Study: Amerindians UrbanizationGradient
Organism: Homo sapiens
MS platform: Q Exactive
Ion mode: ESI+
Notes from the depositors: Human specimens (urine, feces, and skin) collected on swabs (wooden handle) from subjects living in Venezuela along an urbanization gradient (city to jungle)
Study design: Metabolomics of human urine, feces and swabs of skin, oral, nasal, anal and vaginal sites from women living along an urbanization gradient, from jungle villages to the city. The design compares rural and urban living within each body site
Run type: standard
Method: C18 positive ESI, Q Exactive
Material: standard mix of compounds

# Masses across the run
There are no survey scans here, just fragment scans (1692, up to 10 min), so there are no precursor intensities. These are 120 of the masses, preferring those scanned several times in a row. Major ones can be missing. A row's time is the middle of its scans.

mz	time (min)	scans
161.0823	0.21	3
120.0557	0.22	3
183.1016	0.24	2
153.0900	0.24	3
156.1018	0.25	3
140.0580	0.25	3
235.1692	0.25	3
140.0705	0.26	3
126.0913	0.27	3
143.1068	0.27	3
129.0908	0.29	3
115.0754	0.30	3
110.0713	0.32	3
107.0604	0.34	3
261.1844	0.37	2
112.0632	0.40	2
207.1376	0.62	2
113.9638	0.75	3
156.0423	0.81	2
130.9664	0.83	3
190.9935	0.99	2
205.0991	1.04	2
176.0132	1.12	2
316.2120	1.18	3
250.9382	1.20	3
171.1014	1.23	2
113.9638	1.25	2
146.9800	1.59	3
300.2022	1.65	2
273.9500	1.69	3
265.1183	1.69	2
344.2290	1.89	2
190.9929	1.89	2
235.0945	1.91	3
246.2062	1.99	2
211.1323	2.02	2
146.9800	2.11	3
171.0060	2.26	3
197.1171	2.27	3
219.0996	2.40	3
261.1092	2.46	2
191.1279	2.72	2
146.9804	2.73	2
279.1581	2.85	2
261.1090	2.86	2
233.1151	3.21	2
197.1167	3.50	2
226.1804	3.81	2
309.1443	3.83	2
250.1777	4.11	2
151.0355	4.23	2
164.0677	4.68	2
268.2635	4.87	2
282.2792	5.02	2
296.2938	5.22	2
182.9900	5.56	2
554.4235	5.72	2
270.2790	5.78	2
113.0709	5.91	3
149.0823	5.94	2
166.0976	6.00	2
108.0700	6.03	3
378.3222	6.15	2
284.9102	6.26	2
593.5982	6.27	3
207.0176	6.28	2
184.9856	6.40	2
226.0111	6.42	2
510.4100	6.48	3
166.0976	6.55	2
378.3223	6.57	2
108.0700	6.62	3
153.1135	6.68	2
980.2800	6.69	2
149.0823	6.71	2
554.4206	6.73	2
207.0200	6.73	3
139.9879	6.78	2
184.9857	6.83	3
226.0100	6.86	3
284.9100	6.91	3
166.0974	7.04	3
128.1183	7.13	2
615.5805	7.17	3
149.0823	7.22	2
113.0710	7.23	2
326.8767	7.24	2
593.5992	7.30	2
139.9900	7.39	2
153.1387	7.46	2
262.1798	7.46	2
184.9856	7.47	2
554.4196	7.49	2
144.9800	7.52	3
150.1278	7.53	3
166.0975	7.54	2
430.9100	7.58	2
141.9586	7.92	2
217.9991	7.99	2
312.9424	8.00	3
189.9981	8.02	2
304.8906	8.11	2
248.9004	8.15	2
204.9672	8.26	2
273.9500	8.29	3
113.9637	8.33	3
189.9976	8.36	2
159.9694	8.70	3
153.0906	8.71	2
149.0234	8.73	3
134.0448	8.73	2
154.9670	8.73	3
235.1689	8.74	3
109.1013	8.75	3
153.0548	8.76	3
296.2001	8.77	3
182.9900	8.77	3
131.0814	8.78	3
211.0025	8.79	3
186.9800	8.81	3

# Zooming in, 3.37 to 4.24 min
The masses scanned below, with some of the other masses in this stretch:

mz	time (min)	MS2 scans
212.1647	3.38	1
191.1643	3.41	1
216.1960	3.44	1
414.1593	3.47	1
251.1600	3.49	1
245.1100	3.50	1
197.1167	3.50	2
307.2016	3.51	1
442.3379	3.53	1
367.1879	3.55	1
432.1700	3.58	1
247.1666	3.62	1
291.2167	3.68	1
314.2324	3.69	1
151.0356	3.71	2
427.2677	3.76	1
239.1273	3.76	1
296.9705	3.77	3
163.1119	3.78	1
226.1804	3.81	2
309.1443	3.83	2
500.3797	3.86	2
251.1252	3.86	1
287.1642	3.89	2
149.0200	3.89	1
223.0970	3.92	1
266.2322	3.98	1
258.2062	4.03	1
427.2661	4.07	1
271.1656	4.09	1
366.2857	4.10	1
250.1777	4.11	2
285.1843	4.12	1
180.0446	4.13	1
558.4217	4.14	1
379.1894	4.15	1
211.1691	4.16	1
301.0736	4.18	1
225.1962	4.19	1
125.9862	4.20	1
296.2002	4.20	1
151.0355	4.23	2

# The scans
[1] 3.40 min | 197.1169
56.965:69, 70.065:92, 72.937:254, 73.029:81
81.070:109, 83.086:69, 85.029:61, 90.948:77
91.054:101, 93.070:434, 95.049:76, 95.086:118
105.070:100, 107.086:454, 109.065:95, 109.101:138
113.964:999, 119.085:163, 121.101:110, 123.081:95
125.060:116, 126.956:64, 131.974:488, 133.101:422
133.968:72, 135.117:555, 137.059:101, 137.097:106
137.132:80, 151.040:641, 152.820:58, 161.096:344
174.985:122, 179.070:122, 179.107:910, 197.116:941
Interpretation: Losses from the precursor: H2O to 179.107, 2 H2O to 161.096, C2H4O2 to 137.097, CH2O2 + H2O to 133.101. Small ions: 137.132 C10H17+, 137.097 C9H13O+, 135.117 C10H15+, 133.101 C10H13+, 125.060 C7H9O2+, 123.081 C8H11O+, 121.101 C9H13+, 119.085 C9H11+, 109.101 C8H13+, 109.065 C7H9O+, 107.086 C8H11+, 105.070 C8H9+, 95.086 C7H11+, 95.049 C6H7O+, 93.070 C7H9+, 91.054 C7H7+, 85.029 C4H5O2+, 83.086 C6H11+, 81.070 C6H9+, 73.029 C3H5O2+.

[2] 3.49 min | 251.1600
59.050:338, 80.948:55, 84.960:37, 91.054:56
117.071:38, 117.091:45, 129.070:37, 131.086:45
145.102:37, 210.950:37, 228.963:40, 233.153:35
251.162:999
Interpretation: Small ions: 145.102 C11H13+, 131.086 C10H11+, 117.091 C6H13O2+, 117.071 C9H9+, 59.050 C3H7O+.

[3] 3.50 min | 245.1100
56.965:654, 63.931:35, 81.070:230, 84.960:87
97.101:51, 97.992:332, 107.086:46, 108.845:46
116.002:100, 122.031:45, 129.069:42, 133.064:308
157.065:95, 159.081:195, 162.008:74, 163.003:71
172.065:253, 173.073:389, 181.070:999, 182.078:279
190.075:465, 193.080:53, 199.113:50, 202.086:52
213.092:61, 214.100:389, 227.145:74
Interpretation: Small ions: 81.070 C6H9+.

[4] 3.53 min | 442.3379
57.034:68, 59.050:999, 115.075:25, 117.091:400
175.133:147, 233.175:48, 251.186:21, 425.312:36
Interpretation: Likely PPG (7), CC(O)COC(C)COC(C)COC(C)COC(C)COC(C)COC(C)CO (C21H44O8, [M+NH4]+). Confidence 0.86.
Peaks: 233.175 C12H25O4+; 175.133 C9H19O3+; 117.091 C6H13O2+; 59.050 C3H7O+; 57.034 C3H5O+
Structure candidates for C21H44O8 [M+NH4]+, most likely first: PPG (7), CC(O)COC(C)COC(C)COC(C)COC(C)COC(C)COC(C)CO (86%); CC(O)COCC(C)OCC(C)OCC(C)OCC(C)OCC(C)OCC(C)O (3%); other (11%)

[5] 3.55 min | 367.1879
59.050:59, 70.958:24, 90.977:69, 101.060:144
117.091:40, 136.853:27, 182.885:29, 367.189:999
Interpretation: C18H32KO5+; most likely C18H32O5 as [M+K]+. No structure assigned. Another ion of the same compound would help confirm this. Confidence 0.85.
Peaks: 367.189 C18H32KO5+ (precursor); 117.091 C6H13O2+; 101.060 C5H9O2+; 59.050 C3H7O+

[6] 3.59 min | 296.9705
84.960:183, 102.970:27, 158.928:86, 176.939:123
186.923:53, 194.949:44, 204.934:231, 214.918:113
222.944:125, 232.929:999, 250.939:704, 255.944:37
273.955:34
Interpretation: Reads as inorganic or metal-containing ion. Confidence 0.80.

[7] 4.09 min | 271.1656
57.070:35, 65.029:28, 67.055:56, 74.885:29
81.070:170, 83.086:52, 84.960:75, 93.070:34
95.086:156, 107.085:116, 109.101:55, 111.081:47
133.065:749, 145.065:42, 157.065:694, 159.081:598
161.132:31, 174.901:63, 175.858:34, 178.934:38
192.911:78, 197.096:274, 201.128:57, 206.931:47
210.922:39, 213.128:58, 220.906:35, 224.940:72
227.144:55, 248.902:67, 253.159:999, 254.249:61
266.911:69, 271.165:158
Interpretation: Ion formula probably C16H24NaO2+. Another ion of the same compound would help confirm this.

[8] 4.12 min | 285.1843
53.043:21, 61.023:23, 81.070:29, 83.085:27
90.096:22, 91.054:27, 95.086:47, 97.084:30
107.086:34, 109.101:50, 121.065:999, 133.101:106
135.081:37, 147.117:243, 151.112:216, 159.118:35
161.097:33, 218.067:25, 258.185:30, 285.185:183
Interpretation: Likely Androsta-1,4-Dien-3,17-Dione, CC12C=CC(=O)C=C1CCC1C2CCC2(C)C(=O)CCC12 (C19H24O2, [M+H]+). Confidence 0.73. Likely class: Steroids and steroid derivatives.
Peaks: 285.185 C19H25O2+ (precursor); 151.112 C10H15O+; 147.117 C11H15+; 133.101 C10H13+; 121.065 C8H9O+; 109.101 C8H13+; 95.086 C7H11+
Structure candidates for C19H24O2 [M+H]+, most likely first: Androsta-1,4-Dien-3,17-Dione, CC12C=CC(=O)C=C1CCC1C2CCC2(C)C(=O)CCC12 (73%); CC12CCC3C(CCC4=CC(=O)C=CC43C)C1CC(=O)C2 (10%); other (17%)

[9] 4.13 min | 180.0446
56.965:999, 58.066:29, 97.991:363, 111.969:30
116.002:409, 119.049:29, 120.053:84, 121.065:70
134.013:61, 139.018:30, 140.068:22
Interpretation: Reads as calcium adduct ion (CaC6H10N3O+). Confidence 0.90.

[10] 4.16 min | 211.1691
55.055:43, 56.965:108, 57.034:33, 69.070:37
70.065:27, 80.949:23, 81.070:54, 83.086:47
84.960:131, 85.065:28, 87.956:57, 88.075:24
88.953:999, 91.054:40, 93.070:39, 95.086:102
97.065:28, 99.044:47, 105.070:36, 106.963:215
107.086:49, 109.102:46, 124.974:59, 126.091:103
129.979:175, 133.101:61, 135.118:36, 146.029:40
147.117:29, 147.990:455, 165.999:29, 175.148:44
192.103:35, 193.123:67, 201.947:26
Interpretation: Ion formula probably C13H23O2+. Another ion of the same compound would help confirm this. Some main peaks are unassigned, so the spectrum may be mixed.

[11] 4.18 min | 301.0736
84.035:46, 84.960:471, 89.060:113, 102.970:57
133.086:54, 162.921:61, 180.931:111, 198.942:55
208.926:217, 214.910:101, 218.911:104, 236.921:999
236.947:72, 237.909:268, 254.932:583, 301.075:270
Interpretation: Small ions: 133.086 C6H13O3+, 89.060 C4H9O2+.

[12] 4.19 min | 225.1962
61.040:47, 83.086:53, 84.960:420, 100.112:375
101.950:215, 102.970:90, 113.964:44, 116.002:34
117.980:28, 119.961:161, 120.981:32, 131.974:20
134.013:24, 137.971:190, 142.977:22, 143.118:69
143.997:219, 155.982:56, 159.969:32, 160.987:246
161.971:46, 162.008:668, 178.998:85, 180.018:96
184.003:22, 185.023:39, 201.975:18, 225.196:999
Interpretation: The ion is C13H25N2O+. Some main peaks are unassigned, so the spectrum may be mixed.

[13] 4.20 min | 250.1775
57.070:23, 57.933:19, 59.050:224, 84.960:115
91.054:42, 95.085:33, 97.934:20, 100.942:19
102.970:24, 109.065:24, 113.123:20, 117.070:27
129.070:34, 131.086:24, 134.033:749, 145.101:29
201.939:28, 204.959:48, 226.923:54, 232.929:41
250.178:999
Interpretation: The ion is C13H25NNaO2+. Another ion of the same compound would help confirm this.

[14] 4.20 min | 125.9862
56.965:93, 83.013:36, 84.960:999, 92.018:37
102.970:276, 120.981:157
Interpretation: Reads as calcium adduct ion (CaC3H4NO2+). Confidence 0.65.

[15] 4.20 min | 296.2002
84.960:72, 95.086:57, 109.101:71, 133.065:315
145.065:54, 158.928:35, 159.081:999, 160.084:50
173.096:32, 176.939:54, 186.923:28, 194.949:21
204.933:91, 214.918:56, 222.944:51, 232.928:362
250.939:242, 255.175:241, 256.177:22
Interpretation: Ion formula probably C20H26NO+. Confidence 0.76.
Peaks: 255.175 C18H23O+ loss of C2H3N; 159.081 C11H11O+; 145.065 C10H9O+; 133.065 C9H9O+; 109.101 C8H13+; 95.086 C7H11+

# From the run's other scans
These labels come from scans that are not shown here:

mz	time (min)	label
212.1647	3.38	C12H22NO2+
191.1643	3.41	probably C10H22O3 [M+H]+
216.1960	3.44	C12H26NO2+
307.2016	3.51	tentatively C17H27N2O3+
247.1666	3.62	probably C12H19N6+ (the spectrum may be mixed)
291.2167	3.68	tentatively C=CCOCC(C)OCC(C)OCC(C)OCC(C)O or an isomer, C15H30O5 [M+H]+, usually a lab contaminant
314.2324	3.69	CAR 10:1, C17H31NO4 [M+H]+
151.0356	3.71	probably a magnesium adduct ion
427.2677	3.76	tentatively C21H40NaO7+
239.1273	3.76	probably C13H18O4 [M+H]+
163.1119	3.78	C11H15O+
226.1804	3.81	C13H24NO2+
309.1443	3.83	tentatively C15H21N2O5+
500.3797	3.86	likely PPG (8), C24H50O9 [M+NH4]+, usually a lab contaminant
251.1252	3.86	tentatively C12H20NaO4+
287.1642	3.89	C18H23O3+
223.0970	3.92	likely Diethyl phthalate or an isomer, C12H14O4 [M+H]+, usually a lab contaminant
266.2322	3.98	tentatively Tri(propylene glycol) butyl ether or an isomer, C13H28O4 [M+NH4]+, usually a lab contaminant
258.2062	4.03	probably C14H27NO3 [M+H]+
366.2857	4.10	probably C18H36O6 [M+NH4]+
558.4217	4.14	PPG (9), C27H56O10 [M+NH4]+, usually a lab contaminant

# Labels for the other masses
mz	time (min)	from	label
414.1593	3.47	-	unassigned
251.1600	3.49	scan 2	unassigned
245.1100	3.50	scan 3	unassigned
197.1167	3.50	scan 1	unassigned
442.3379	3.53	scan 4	likely PPG (7), C21H44O8 [M+NH4]+, usually a lab contaminant
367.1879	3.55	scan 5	probably C18H32O5 [M+K]+
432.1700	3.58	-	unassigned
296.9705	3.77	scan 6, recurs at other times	probably an inorganic or metal-containing ion (perhaps background, or a peak's tail)
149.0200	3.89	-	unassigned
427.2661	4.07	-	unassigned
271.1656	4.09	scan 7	tentatively C16H24NaO2+
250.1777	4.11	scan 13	probably C13H25NNaO2+
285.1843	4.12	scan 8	likely Androsta-1,4-Dien-3,17-Dione, C19H24O2 [M+H]+
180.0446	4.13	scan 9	probably a calcium adduct ion
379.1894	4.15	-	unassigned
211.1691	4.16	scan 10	tentatively C13H23O2+ (the spectrum may be mixed)
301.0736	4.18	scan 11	unassigned
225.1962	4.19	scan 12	probably C13H25N2O+ (the spectrum may be mixed)
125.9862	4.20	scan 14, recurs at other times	probably a calcium adduct ion (perhaps background, or a peak's tail)
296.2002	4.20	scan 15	tentatively C20H26NO+
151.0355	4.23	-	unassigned